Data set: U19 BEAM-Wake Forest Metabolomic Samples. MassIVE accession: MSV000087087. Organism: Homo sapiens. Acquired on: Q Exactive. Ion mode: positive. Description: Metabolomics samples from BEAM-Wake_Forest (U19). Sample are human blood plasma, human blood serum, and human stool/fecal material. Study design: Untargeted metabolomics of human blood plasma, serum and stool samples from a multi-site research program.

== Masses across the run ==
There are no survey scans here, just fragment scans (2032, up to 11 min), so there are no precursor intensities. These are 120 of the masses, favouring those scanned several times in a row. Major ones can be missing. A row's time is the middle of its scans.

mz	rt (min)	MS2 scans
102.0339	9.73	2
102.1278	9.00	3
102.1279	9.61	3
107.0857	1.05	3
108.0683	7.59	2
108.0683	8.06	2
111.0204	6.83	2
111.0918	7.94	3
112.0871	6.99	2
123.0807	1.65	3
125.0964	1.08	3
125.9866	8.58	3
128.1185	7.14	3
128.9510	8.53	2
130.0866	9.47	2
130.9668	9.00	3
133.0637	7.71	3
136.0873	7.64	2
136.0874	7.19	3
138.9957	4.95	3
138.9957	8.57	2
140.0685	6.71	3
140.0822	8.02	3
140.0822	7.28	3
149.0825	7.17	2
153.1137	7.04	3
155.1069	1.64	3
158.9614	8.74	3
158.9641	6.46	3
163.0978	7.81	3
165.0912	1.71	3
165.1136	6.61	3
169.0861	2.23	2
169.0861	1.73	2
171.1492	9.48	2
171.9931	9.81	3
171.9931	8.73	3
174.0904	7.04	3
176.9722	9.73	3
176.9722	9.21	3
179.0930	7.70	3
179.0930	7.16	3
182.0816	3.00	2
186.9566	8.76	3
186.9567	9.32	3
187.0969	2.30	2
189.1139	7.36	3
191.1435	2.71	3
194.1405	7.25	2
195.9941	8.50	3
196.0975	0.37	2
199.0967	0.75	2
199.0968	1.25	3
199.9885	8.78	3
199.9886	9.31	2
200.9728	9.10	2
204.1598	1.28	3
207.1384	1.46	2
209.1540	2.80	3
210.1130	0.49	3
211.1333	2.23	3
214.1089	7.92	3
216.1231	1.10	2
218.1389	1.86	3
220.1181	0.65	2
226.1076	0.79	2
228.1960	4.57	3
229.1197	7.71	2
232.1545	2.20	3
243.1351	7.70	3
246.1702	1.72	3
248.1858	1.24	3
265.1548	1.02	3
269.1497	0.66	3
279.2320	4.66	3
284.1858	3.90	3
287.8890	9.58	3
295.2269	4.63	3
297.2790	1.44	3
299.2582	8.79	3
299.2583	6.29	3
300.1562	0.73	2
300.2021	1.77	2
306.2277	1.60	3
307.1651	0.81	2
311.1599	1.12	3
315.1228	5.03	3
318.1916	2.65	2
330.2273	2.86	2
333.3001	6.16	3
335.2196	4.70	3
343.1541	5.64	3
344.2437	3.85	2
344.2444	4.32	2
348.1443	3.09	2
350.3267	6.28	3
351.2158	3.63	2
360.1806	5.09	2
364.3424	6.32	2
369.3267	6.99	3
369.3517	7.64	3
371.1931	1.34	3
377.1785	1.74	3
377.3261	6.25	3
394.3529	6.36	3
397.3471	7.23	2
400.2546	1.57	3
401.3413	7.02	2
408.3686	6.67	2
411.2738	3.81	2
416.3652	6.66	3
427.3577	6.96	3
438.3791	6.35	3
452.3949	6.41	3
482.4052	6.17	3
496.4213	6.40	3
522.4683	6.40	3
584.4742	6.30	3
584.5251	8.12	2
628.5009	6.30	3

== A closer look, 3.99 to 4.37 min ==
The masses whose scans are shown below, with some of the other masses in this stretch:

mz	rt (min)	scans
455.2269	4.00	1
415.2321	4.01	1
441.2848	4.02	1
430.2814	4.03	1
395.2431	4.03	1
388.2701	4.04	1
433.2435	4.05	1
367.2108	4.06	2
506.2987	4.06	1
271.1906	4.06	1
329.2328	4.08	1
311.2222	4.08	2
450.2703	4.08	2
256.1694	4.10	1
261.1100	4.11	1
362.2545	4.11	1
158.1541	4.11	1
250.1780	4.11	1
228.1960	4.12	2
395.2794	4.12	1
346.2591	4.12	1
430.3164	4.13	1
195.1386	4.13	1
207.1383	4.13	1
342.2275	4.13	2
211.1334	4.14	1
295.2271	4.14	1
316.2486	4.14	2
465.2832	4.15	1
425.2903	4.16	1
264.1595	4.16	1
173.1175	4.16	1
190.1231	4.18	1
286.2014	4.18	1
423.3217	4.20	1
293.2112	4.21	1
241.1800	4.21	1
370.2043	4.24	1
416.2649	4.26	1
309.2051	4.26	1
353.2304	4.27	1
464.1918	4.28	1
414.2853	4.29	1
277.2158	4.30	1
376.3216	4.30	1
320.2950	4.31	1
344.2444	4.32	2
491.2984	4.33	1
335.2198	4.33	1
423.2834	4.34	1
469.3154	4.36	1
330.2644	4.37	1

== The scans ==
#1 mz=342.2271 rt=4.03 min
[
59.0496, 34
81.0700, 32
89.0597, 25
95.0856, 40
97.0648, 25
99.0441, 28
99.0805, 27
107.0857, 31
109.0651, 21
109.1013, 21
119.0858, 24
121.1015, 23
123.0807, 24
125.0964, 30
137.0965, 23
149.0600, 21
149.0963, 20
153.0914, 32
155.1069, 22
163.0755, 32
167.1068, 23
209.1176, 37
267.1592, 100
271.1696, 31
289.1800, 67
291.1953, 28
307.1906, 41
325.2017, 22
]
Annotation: Ion formula C18H32NO5+; adduct and structure open. Confidence 1.00.
Fragment ions:
  325.2017 C18H29O5+ (NH3 lost)
  307.1906 C18H27O4+ (H2O + NH3 lost)
  289.1800 C18H25O3+ (2 H2O + NH3 lost)
  271.1696 C18H23O2+
  267.1592 C15H23O4+ (C3H9NO lost)
  209.1176 C12H17O3+
  167.1068 C10H15O2+
  163.0755 C10H11O2+
  155.1069 C9H15O2+
  153.0914 C9H13O2+
  149.0963 C10H13O+
  149.0600 C9H9O2+
  137.0965 C9H13O+
  125.0964 C8H13O+
  123.0807 C8H11O+
  121.1015 C9H13+
  119.0858 C9H11+
  109.1013 C8H13+
  109.0651 C7H9O+
  107.0857 C8H11+
  99.0805 C6H11O+
  99.0441 C5H7O2+
  97.0648 C6H9O+
  95.0856 C7H11+
  81.0700 C6H9+
  59.0496 C3H7O+

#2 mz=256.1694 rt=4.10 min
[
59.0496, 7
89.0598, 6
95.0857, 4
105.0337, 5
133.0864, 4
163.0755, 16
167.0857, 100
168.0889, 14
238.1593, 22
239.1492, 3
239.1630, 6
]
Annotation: Best ion formula, uncertain: C17H22NO+. Confidence 0.89.
Fragment ions:
  238.1593 C17H20N+ (H2O lost)
  167.0857 C13H11+ (C4H11NO lost)
  105.0337 C7H5O+
  59.0496 C3H7O+

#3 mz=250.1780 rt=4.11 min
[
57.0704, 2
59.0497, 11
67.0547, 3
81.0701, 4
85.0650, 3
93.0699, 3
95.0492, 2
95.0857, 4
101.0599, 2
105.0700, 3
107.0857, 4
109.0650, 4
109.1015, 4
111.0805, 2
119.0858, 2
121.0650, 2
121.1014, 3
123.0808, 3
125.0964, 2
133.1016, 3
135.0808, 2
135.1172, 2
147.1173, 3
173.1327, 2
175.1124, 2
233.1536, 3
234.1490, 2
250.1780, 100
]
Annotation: Tentatively 13-aminotridec-8-enoic acid, NCCCCC=CCCCCCCC(=O)O or a related isomer (C13H25NO2, [M+Na]+). Confidence 0.61. Likely class: Fatty Acyls. This ion alone may not settle the call.
Fragment ions:
  250.1780 C13H25NNaO2+ (precursor)
  173.1327 C13H17+
  147.1173 C11H15+
  135.1172 C10H15+
  135.0808 C9H11O+
  133.1016 C10H13+
  125.0964 C8H13O+
  123.0808 C8H11O+
  121.1014 C9H13+
  121.0650 C8H9O+
  119.0858 C9H11+
  111.0805 C7H11O+
  109.1015 C8H13+
  109.0650 C7H9O+
  107.0857 C8H11+
  105.0700 C8H9+
  101.0599 C5H9O2+
  95.0857 C7H11+
  95.0492 C6H7O+
  93.0699 C7H9+
  85.0650 C5H9O+
  81.0701 C6H9+
  67.0547 C5H7+
  59.0497 C3H7O+
  57.0704 C4H9+

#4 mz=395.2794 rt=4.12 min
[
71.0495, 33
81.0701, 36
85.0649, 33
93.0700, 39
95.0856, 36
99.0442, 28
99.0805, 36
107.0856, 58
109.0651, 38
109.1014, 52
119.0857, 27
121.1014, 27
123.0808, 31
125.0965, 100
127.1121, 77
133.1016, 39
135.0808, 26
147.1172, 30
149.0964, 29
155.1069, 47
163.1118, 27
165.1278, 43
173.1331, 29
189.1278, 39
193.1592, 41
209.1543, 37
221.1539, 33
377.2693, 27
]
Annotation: Ion formula C23H39O5+; adduct and structure open. Confidence 0.98.
Fragment ions:
  377.2693 C23H37O4+ (H2O lost)
  221.1539 C14H21O2+
  209.1543 C13H21O2+
  193.1592 C13H21O+
  189.1278 C13H17O+
  173.1331 C13H17+
  165.1278 C11H17O+
  163.1118 C11H15O+
  155.1069 C9H15O2+
  149.0964 C10H13O+
  147.1172 C11H15+
  135.0808 C9H11O+
  133.1016 C10H13+
  127.1121 C8H15O+
  125.0965 C8H13O+
  123.0808 C8H11O+
  121.1014 C9H13+
  119.0857 C9H11+
  109.1014 C8H13+
  109.0651 C7H9O+
  107.0856 C8H11+
  99.0805 C6H11O+
  99.0442 C5H7O2+
  95.0856 C7H11+
  93.0700 C7H9+
  85.0649 C5H9O+
  81.0701 C6H9+
  71.0495 C4H7O+

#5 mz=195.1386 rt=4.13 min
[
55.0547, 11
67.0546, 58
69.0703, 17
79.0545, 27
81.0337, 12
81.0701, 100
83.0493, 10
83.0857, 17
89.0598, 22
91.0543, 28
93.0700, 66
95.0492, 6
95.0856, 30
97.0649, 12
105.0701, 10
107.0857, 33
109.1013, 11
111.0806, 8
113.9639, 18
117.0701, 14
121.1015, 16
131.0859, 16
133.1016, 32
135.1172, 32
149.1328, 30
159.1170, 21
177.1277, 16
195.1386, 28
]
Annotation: Ion formula C12H19O2+; adduct and structure open. Confidence 1.00.
Fragment ions:
  195.1386 C12H19O2+ (precursor)
  177.1277 C12H17O+ (H2O lost)
  159.1170 C12H15+ (2 H2O lost)
  149.1328 C11H17+ (CH2O2 lost)
  135.1172 C10H15+ (C2H4O2 lost)
  133.1016 C10H13+ (C2H6O2 lost)
  131.0859 C10H11+
  121.1015 C9H13+ (C3H6O2 lost)
  117.0701 C9H9+
  111.0806 C7H11O+ (C5H8O lost)
  109.1013 C8H13+ (C4H6O2 lost)
  107.0857 C8H11+ (C4H8O2 lost)
  105.0701 C8H9+ (C4H10O2 lost)
  97.0649 C6H9O+ (C6H10O lost)
  95.0856 C7H11+
  95.0492 C6H7O+
  93.0700 C7H9+
  91.0543 C7H7+
  83.0857 C6H11+
  83.0493 C5H7O+
  81.0701 C6H9+
  81.0337 C5H5O+
  79.0545 C6H7+
  69.0703 C5H9+
  67.0546 C5H7+
  55.0547 C4H7+

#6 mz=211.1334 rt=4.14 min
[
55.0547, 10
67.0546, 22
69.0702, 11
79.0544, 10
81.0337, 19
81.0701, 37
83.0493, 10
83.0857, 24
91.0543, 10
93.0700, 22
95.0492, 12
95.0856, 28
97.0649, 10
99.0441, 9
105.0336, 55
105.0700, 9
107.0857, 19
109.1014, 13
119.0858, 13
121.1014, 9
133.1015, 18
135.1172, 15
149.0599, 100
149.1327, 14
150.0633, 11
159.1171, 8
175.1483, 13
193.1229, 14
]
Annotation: Ion formula C12H19O3+; adduct and structure open. Confidence 1.00.
Fragment ions:
  193.1229 C12H17O2+ (H2O lost)
  149.1327 C11H17+ (CH2O3 lost)
  149.0599 C9H9O2+
  135.1172 C10H15+ (C2H4O3 lost)
  133.1015 C10H13+ (C2H6O3 lost)
  121.1014 C9H13+ (C3H6O3 lost)
  119.0858 C9H11+ (C3H8O3 lost)
  109.1014 C8H13+
  107.0857 C8H11+
  105.0700 C8H9+
  105.0336 C7H5O+
  99.0441 C5H7O2+
  97.0649 C6H9O+
  95.0856 C7H11+
  95.0492 C6H7O+
  93.0700 C7H9+
  91.0543 C7H7+
  83.0857 C6H11+
  83.0493 C5H7O+
  81.0701 C6H9+
  81.0337 C5H5O+
  79.0544 C6H7+
  69.0702 C5H9+
  67.0546 C5H7+
  55.0547 C4H7+

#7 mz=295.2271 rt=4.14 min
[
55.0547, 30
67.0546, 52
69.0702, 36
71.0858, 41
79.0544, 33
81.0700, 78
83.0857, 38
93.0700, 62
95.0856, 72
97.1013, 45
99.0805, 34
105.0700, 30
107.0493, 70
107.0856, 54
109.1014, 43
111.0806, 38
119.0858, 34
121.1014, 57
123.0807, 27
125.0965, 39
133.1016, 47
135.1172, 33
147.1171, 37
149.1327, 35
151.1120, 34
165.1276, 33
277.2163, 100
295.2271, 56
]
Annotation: Ion formula C18H31O3+; adduct and structure open. Confidence 1.00.
Fragment ions:
  295.2271 C18H31O3+ (precursor)
  277.2163 C18H29O2+ (H2O lost)
  165.1276 C11H17O+
  151.1120 C10H15O+
  149.1327 C11H17+
  147.1171 C11H15+
  135.1172 C10H15+
  133.1016 C10H13+
  125.0965 C8H13O+
  123.0807 C8H11O+
  121.1014 C9H13+
  119.0858 C9H11+
  111.0806 C7H11O+
  109.1014 C8H13+
  107.0856 C8H11+
  107.0493 C7H7O+
  105.0700 C8H9+
  99.0805 C6H11O+
  97.1013 C7H13+
  95.0856 C7H11+
  93.0700 C7H9+
  83.0857 C6H11+
  81.0700 C6H9+
  79.0544 C6H7+
  71.0858 C5H11+
  69.0702 C5H9+
  67.0546 C5H7+
  55.0547 C4H7+

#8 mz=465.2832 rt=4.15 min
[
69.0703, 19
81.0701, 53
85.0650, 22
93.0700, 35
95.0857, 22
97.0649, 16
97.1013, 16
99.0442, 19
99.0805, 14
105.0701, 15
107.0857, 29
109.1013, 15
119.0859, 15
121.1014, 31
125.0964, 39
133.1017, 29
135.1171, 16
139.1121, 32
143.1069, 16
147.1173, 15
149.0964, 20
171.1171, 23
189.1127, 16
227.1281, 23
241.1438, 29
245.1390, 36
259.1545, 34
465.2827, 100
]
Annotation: Best ion formula, uncertain: C26H41O7+. A better scan would help confirm this. Confidence 0.58.
Fragment ions:
  465.2827 C26H41O7+ (precursor)
  259.1545 C13H23O5+
  245.1390 C12H21O5+
  241.1438 C13H21O4+
  227.1281 C12H19O4+
  189.1127 C9H17O4+
  171.1171 C13H15+
  149.0964 C10H13O+
  147.1173 C11H15+
  143.1069 C8H15O2+
  139.1121 C9H15O+
  135.1171 C10H15+
  133.1017 C10H13+
  125.0964 C8H13O+
  121.1014 C9H13+
  119.0859 C9H11+
  109.1013 C8H13+
  107.0857 C8H11+
  105.0701 C8H9+
  99.0805 C6H11O+
  99.0442 C5H7O2+
  97.1013 C7H13+
  97.0649 C6H9O+
  95.0857 C7H11+
  93.0700 C7H9+
  85.0650 C5H9O+
  81.0701 C6H9+
  69.0703 C5H9+

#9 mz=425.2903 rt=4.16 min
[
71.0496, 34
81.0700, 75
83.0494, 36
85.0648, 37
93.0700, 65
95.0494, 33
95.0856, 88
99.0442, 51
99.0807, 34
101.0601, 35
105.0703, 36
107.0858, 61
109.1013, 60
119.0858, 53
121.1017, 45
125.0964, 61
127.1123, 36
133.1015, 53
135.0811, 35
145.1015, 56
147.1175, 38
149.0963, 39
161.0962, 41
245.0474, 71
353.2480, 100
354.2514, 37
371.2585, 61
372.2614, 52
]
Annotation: Best ion formula, uncertain: C24H41O6+. Confidence 0.59.
Fragment ions:
  371.2585 C24H35O3+ (3 H2O lost)
  353.2480 C24H33O2+
  161.0962 C11H13O+
  149.0963 C10H13O+
  147.1175 C11H15+
  145.1015 C11H13+
  135.0811 C9H11O+
  133.1015 C10H13+
  127.1123 C8H15O+
  125.0964 C8H13O+
  121.1017 C9H13+
  119.0858 C9H11+
  109.1013 C8H13+
  107.0858 C8H11+
  105.0703 C8H9+
  101.0601 C5H9O2+
  99.0807 C6H11O+
  99.0442 C5H7O2+
  95.0856 C7H11+
  95.0494 C6H7O+
  93.0700 C7H9+
  85.0648 C5H9O+
  83.0494 C5H7O+
  81.0700 C6H9+
  71.0496 C4H7O+

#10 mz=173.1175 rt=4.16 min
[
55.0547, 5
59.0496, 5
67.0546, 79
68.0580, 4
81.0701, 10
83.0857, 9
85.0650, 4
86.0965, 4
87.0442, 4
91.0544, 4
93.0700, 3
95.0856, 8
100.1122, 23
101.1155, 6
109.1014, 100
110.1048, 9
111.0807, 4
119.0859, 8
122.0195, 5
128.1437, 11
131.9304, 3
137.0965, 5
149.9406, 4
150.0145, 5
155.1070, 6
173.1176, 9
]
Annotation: C9H17O3+; most likely C9H16O3 as [M+H]+. No structure assigned. Confidence 0.94.
Fragment ions:
  173.1176 C9H17O3+ (precursor)
  155.1070 C9H15O2+ (H2O lost)
  137.0965 C9H13O+ (2 H2O lost)
  119.0859 C9H11+ (3 H2O lost)
  111.0807 C7H11O+ (C2H6O2 lost)
  109.1014 C8H13+ (CH2O2 + H2O lost)
  95.0856 C7H11+ (C2H6O3 lost)
  91.0544 C7H7+
  83.0857 C6H11+ (C3H6O3 lost)
  81.0701 C6H9+ (C3H8O3 lost)
  67.0546 C5H7+
  59.0496 C3H7O+
  55.0547 C4H7+

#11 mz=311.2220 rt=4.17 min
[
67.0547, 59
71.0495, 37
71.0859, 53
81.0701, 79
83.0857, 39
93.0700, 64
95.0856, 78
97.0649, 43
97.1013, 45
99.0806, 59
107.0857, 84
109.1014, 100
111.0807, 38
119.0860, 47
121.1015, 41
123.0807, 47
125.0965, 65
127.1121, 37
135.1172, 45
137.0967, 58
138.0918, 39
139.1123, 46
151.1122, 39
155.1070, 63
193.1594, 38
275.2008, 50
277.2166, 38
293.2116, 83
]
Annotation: Ion formula C18H31O4+; adduct and structure open. Confidence 1.00.
Fragment ions:
  293.2116 C18H29O3+ (H2O lost)
  275.2008 C18H27O2+ (2 H2O lost)
  193.1594 C13H21O+
  155.1070 C9H15O2+
  151.1122 C10H15O+
  139.1123 C9H15O+
  137.0967 C9H13O+
  135.1172 C10H15+
  127.1121 C8H15O+
  125.0965 C8H13O+
  123.0807 C8H11O+
  121.1015 C9H13+
  119.0860 C9H11+
  111.0807 C7H11O+
  109.1014 C8H13+
  107.0857 C8H11+
  99.0806 C6H11O+
  97.1013 C7H13+
  97.0649 C6H9O+
  95.0856 C7H11+
  93.0700 C7H9+
  83.0857 C6H11+
  81.0701 C6H9+
  71.0859 C5H11+
  71.0495 C4H7O+
  67.0547 C5H7+

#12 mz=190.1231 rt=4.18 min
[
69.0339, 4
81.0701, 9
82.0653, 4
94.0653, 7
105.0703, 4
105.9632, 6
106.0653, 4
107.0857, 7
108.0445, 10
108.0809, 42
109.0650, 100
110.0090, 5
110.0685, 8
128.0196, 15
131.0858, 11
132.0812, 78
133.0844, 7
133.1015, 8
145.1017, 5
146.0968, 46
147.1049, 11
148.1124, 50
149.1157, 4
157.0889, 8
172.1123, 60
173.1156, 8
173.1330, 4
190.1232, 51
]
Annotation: Ion formula C12H16NO+; adduct and structure open. Confidence 0.96.
Fragment ions:
  190.1232 C12H16NO+ (precursor)
  172.1123 C12H14N+ (H2O lost)
  148.1124 C10H14N+ (C2H2O lost)
  147.1049 C10H13N+•
  146.0968 C10H12N+ (C2H4O lost)
  145.1017 C11H13+ (CH3NO lost)
  133.1015 C10H13+ (C2H3NO lost)
  132.0812 C9H10N+ (C3H6O lost)
  131.0858 C10H11+ (C2H5NO lost)
  109.0650 C7H9O+ (C5H7N lost)
  108.0809 C7H10N+ (C5H6O lost)
  108.0445 C6H6NO+ (C6H10 lost)
  107.0857 C8H11+ (C4H5NO lost)
  106.0653 C7H8N+ (C5H8O lost)
  94.0653 C6H8N+ (C6H8O lost)
  82.0653 C5H8N+
  81.0701 C6H9+
  69.0339 C4H5O+

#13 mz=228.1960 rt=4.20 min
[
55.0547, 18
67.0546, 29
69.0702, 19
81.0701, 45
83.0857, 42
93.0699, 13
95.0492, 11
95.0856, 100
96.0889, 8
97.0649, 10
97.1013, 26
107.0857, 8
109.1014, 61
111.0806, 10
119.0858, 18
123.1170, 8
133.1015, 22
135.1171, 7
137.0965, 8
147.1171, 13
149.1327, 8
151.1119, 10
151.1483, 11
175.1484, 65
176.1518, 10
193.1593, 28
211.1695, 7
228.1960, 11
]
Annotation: Comes out with scan 3, and together they fit one molecule, C13H25NO2, as [M+Na]+ there and [M+H]+ here. The ion is then C13H26NO2+.
Fragment ions:
  228.1960 C13H26NO2+ (precursor)
  211.1695 C13H23O2+ (NH3 lost)
  193.1593 C13H21O+ (H2O + NH3 lost)
  175.1484 C13H19+ (2 H2O + NH3 lost)
  151.1483 C11H19+ (C2H7NO2 lost)
  151.1119 C10H15O+
  149.1327 C11H17+
  147.1171 C11H15+
  135.1171 C10H15+
  133.1015 C10H13+
  123.1170 C9H15+
  119.0858 C9H11+
  111.0806 C7H11O+
  109.1014 C8H13+
  107.0857 C8H11+
  97.1013 C7H13+
  97.0649 C6H9O+
  95.0856 C7H11+
  95.0492 C6H7O+
  93.0699 C7H9+
  83.0857 C6H11+
  81.0701 C6H9+
  69.0702 C5H9+
  67.0546 C5H7+
  55.0547 C4H7+

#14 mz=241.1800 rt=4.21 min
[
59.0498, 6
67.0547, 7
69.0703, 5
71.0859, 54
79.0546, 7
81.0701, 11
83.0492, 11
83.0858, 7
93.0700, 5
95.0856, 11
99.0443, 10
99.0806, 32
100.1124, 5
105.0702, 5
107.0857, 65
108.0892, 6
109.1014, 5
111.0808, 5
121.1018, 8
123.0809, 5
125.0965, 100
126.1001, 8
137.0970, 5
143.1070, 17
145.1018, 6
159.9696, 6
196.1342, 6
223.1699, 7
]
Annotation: Ion formula C14H25O3+; adduct and structure open. Confidence 0.93.
Fragment ions:
  223.1699 C14H23O2+ (H2O lost)
  145.1018 C11H13+
  143.1070 C8H15O2+ (C6H10O lost)
  137.0970 C9H13O+
  125.0965 C8H13O+
  123.0809 C8H11O+
  121.1018 C9H13+
  111.0808 C7H11O+
  109.1014 C8H13+
  107.0857 C8H11+
  105.0702 C8H9+
  99.0806 C6H11O+
  99.0443 C5H7O2+
  95.0856 C7H11+
  93.0700 C7H9+
  83.0858 C6H11+
  83.0492 C5H7O+
  81.0701 C6H9+
  79.0546 C6H7+
  71.0859 C5H11+
  69.0703 C5H9+
  67.0547 C5H7+
  59.0498 C3H7O+

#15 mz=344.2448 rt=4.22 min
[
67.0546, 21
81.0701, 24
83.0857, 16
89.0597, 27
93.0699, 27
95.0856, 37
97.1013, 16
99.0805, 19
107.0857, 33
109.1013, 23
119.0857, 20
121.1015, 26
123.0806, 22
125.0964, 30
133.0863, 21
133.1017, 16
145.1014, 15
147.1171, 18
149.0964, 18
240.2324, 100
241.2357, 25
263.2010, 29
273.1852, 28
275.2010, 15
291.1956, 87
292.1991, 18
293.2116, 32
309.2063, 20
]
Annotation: Ion formula C18H34NO5+; adduct and structure open. Confidence 0.98.
Fragment ions:
  309.2063 C18H29O4+ (H2O + NH3 lost)
  291.1956 C18H27O3+ (2 H2O + NH3 lost)
  273.1852 C18H25O2+
  263.2010 C17H27O2+
  240.2324 C15H30NO+
  149.0964 C10H13O+
  147.1171 C11H15+
  145.1014 C11H13+
  133.1017 C10H13+
  125.0964 C8H13O+
  123.0806 C8H11O+
  121.1015 C9H13+
  119.0857 C9H11+
  109.1013 C8H13+
  107.0857 C8H11+
  99.0805 C6H11O+
  97.1013 C7H13+
  95.0856 C7H11+
  93.0699 C7H9+
  83.0857 C6H11+
  81.0701 C6H9+
  67.0546 C5H7+

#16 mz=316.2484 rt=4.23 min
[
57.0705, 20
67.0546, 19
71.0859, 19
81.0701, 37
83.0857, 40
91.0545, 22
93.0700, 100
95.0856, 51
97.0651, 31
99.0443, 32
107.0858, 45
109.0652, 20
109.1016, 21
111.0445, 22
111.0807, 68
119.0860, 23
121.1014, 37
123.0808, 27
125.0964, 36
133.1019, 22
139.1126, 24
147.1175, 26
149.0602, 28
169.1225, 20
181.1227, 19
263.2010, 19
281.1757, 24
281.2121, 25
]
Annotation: C17H34NO4+; most likely C17H30O4 as [M+NH4]+. No structure assigned. Confidence 0.92.
Fragment ions:
  281.2121 C17H29O3+ (H2O + NH3 lost)
  263.2010 C17H27O2+ (2 H2O + NH3 lost)
  169.1225 C10H17O2+
  149.0602 C9H9O2+
  147.1175 C11H15+
  139.1126 C9H15O+
  133.1019 C10H13+
  125.0964 C8H13O+
  123.0808 C8H11O+
  121.1014 C9H13+
  119.0860 C9H11+
  111.0807 C7H11O+
  111.0445 C6H7O2+
  109.1016 C8H13+
  109.0652 C7H9O+
  107.0858 C8H11+
  99.0443 C5H7O2+
  97.0651 C6H9O+
  95.0856 C7H11+
  93.0700 C7H9+
  91.0545 C7H7+
  83.0857 C6H11+
  81.0701 C6H9+
  71.0859 C5H11+
  67.0546 C5H7+
  57.0705 C4H9+

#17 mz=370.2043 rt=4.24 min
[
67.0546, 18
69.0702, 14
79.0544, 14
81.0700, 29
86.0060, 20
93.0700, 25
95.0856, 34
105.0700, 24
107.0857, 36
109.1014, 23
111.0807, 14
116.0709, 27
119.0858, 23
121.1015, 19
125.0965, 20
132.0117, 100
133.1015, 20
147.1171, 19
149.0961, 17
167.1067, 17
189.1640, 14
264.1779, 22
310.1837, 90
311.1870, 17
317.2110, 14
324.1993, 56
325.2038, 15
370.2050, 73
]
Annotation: C19H32NO4S+; most likely C19H31NO4S as [M+H]+. No structure assigned. Confidence 0.93.
Fragment ions:
  370.2050 C19H32NO4S+ (precursor)
  324.1993 C18H30NO2S+ (CH2O2 lost)
  310.1837 C17H28NO2S+ (C2H4O2 lost)
  264.1779 C16H26NS+
  189.1640 C14H21+
  167.1067 C10H15O2+
  149.0961 C10H13O+
  147.1171 C11H15+
  133.1015 C10H13+
  132.0117 C4H6NO2S+
  125.0965 C8H13O+
  121.1015 C9H13+
  119.0858 C9H11+
  116.0709 C5H10NO2+
  111.0807 C7H11O+
  109.1014 C8H13+
  107.0857 C8H11+
  105.0700 C8H9+
  95.0856 C7H11+
  93.0700 C7H9+
  86.0060 C3H4NS+
  81.0700 C6H9+
  79.0544 C6H7+
  69.0702 C5H9+
  67.0546 C5H7+

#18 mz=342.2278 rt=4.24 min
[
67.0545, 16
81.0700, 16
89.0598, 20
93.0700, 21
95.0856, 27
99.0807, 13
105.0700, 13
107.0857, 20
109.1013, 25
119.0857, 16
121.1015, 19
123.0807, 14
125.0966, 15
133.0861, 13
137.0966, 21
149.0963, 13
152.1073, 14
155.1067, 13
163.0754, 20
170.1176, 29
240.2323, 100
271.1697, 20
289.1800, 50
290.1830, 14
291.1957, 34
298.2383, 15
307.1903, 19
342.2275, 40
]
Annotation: Ion formula C18H32NO5+; adduct and structure open. Confidence 0.99.
Fragment ions:
  342.2275 C18H32NO5+ (precursor)
  307.1903 C18H27O4+ (H2O + NH3 lost)
  298.2383 C17H32NO3+ (CO2 lost)
  289.1800 C18H25O3+ (2 H2O + NH3 lost)
  271.1697 C18H23O2+
  240.2323 C15H30NO+
  170.1176 C9H16NO2+
  163.0754 C10H11O2+
  155.1067 C9H15O2+
  152.1073 C9H14NO+
  149.0963 C10H13O+
  137.0966 C9H13O+
  125.0966 C8H13O+
  123.0807 C8H11O+
  121.1015 C9H13+
  119.0857 C9H11+
  109.1013 C8H13+
  107.0857 C8H11+
  105.0700 C8H9+
  99.0807 C6H11O+
  95.0856 C7H11+
  93.0700 C7H9+
  81.0700 C6H9+
  67.0545 C5H7+

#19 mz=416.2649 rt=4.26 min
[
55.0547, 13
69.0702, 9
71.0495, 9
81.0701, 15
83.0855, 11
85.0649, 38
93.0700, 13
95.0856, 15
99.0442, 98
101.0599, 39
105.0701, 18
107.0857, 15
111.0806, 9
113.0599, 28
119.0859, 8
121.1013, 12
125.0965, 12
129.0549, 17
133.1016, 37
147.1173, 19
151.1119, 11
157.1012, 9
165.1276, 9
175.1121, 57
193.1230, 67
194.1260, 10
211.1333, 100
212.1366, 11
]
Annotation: C21H38NO7+; most likely C21H34O7 as [M+NH4]+. No structure assigned. Confidence 0.93.
Fragment ions:
  211.1333 C12H19O3+
  193.1230 C12H17O2+
  175.1121 C12H15O+
  165.1276 C11H17O+
  157.1012 C12H13+
  151.1119 C10H15O+
  147.1173 C11H15+
  133.1016 C10H13+
  129.0549 C6H9O3+
  125.0965 C8H13O+
  121.1013 C9H13+
  119.0859 C9H11+
  113.0599 C6H9O2+
  111.0806 C7H11O+
  107.0857 C8H11+
  105.0701 C8H9+
  101.0599 C5H9O2+
  99.0442 C5H7O2+
  95.0856 C7H11+
  93.0700 C7H9+
  85.0649 C5H9O+
  83.0855 C6H11+
  81.0701 C6H9+
  71.0495 C4H7O+
  69.0702 C5H9+
  55.0547 C4H7+

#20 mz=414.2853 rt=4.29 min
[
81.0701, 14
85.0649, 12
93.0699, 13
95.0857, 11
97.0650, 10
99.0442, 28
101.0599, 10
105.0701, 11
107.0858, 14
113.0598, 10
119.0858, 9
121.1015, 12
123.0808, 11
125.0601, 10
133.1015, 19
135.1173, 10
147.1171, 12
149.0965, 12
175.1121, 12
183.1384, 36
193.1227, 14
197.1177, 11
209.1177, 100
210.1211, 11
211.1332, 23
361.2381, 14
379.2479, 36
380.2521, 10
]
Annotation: Ion formula C22H40NO6+; adduct and structure open. Confidence 0.98.
Fragment ions:
  379.2479 C22H35O5+ (H2O + NH3 lost)
  361.2381 C22H33O4+ (2 H2O + NH3 lost)
  211.1332 C12H19O3+
  209.1177 C12H17O3+
  197.1177 C11H17O3+
  193.1227 C12H17O2+
  183.1384 C11H19O2+
  175.1121 C12H15O+
  149.0965 C10H13O+
  147.1171 C11H15+
  135.1173 C10H15+
  133.1015 C10H13+
  125.0601 C7H9O2+
  123.0808 C8H11O+
  121.1015 C9H13+
  119.0858 C9H11+
  113.0598 C6H9O2+
  107.0858 C8H11+
  105.0701 C8H9+
  101.0599 C5H9O2+
  99.0442 C5H7O2+
  97.0650 C6H9O+
  95.0857 C7H11+
  93.0699 C7H9+
  85.0649 C5H9O+
  81.0701 C6H9+

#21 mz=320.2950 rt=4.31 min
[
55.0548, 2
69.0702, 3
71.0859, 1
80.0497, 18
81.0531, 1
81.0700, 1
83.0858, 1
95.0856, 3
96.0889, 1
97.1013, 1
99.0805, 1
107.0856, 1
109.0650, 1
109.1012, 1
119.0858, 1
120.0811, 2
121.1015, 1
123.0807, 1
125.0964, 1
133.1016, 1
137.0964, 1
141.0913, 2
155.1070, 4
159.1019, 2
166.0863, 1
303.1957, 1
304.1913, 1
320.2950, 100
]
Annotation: Ion formula C21H38NO+; adduct and structure open. Confidence 0.96.
Fragment ions:
  320.2950 C21H38NO+ (precursor)
  137.0964 C9H13O+
  133.1016 C10H13+
  123.0807 C8H11O+
  121.1015 C9H13+
  120.0811 C8H10N+
  119.0858 C9H11+
  109.1012 C8H13+
  109.0650 C7H9O+
  107.0856 C8H11+
  99.0805 C6H11O+
  97.1013 C7H13+
  95.0856 C7H11+
  83.0858 C6H11+
  81.0700 C6H9+
  80.0497 C5H6N+
  71.0859 C5H11+
  69.0702 C5H9+
  55.0548 C4H7+

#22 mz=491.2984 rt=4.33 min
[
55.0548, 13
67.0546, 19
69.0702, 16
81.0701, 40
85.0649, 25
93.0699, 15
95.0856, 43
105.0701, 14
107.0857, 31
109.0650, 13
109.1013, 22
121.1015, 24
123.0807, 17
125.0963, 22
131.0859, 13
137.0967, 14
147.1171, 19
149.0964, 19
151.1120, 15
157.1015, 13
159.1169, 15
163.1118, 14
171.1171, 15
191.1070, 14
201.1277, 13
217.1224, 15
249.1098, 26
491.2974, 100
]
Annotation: Fragments with one fitting formula: 171.1171 C13H15+, 163.1118 C11H15O+, 159.1169 C12H15+, 157.1015 C12H13+, 151.1120 C10H15O+, 149.0964 C10H13O+, 147.1171 C11H15+, 137.0967 C9H13O+, 131.0859 C10H11+, 125.0963 C8H13O+, 123.0807 C8H11O+, 121.1015 C9H13+, 109.1013 C8H13+, 109.0650 C7H9O+, 107.0857 C8H11+, 105.0701 C8H9+, 95.0856 C7H11+, 93.0699 C7H9+, 85.0649 C5H9O+, 81.0701 C6H9+, 69.0702 C5H9+, 67.0546 C5H7+, 55.0548 C4H7+. Formula candidates: C26H44NaO7+, score 0.29. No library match.

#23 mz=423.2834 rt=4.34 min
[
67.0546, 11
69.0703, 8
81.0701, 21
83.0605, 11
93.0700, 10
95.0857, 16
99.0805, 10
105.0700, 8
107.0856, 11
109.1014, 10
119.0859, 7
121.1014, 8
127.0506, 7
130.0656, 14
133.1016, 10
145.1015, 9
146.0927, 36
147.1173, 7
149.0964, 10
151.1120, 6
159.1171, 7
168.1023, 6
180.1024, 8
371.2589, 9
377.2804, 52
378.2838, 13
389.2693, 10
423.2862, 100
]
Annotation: C23H39N2O5+; most likely C23H38N2O5 as [M+H]+. No structure assigned. Confidence 0.80.
Fragment ions:
  423.2862 C23H39N2O5+ (precursor)
  377.2804 C22H37N2O3+ (CH2O2 lost)
  180.1024 C10H14NO2+
  168.1023 C9H14NO2+
  159.1171 C12H15+
  151.1120 C10H15O+
  149.0964 C10H13O+
  147.1173 C11H15+
  145.1015 C11H13+
  133.1016 C10H13+
  130.0656 C9H8N+
  127.0506 C5H7N2O2+
  121.1014 C9H13+
  119.0859 C9H11+
  109.1014 C8H13+
  107.0856 C8H11+
  105.0700 C8H9+
  99.0805 C6H11O+
  95.0857 C7H11+
  93.0700 C7H9+
  83.0605 C4H7N2+
  81.0701 C6H9+
  69.0703 C5H9+
  67.0546 C5H7+

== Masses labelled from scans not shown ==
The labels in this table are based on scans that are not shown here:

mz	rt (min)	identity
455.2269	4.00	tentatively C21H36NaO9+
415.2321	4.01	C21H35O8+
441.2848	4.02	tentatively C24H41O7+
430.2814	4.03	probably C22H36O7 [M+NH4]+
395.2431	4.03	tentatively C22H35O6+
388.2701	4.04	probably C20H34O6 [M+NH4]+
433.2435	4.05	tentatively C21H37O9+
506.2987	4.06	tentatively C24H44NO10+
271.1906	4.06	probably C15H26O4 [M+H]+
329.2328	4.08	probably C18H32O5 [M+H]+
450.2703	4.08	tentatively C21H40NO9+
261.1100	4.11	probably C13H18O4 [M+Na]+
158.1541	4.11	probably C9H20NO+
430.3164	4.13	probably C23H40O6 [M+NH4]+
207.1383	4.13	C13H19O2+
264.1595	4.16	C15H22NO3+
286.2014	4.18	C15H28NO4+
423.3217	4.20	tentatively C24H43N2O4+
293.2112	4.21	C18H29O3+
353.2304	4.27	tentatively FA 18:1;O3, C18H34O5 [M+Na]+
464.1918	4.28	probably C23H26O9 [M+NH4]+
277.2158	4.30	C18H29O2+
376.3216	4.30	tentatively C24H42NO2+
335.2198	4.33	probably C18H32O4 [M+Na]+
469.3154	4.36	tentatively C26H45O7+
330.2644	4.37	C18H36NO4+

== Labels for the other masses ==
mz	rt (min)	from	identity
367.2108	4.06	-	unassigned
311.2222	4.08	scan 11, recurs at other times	C18H31O4+ (perhaps background, or a peak's tail)
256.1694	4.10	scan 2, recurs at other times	tentatively C17H22NO+ (perhaps background, or a peak's tail)
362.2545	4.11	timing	probably [2M+NH4]+ of the molecule that gives 173.1175 (C9H16O3)
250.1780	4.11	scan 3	tentatively 13-aminotridec-8-enoic acid or an isomer, C13H25NO2 [M+Na]+
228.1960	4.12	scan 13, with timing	probably [M+H]+ of the molecule that gives 250.1780 (tentatively 13-aminotridec-8-enoic acid or an isomer)
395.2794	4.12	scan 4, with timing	probably [M+H-H2O]+ of the molecule that gives 430.3164 (C23H40O6)
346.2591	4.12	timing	probably [M+NH4]+ of the molecule that gives 329.2328 (C18H32O5)
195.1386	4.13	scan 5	C12H19O2+
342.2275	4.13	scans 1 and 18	C18H32NO5+
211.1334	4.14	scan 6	C12H19O3+
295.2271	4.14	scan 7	C18H31O3+
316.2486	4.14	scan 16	probably C17H30O4 [M+NH4]+
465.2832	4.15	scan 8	tentatively C26H41O7+
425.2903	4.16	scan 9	tentatively C24H41O6+
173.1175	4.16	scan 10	probably C9H16O3 [M+H]+
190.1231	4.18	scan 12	C12H16NO+
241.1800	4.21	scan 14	C14H25O3+
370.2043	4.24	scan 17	probably C19H31NO4S [M+H]+
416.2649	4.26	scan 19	probably C21H34O7 [M+NH4]+
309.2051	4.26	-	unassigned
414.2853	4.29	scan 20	C22H40NO6+
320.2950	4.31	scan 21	C21H38NO+
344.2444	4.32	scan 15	C18H34NO5+
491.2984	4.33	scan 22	unassigned
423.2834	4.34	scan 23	probably C23H38N2O5 [M+H]+

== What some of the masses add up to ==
- At 4.08 min, 2 masses probably come from one molecule, C18H32O5: 329.2328 [M+H]+ and 346.2591 [M+NH4]+.
- At 4.11 min, 2 masses probably come from one molecule, tentatively 13-aminotridec-8-enoic acid or an isomer (C13H25NO2): 250.1780 [M+Na]+ and 228.1960 [M+H]+.
- At 4.13 min, 2 masses probably come from one molecule, C23H40O6: 430.3164 [M+NH4]+ and 395.2794 [M+H-H2O]+.
- At 4.16 min, 2 masses probably come from one molecule, C9H16O3: 173.1175 [M+H]+ and 362.2545 [2M+NH4]+.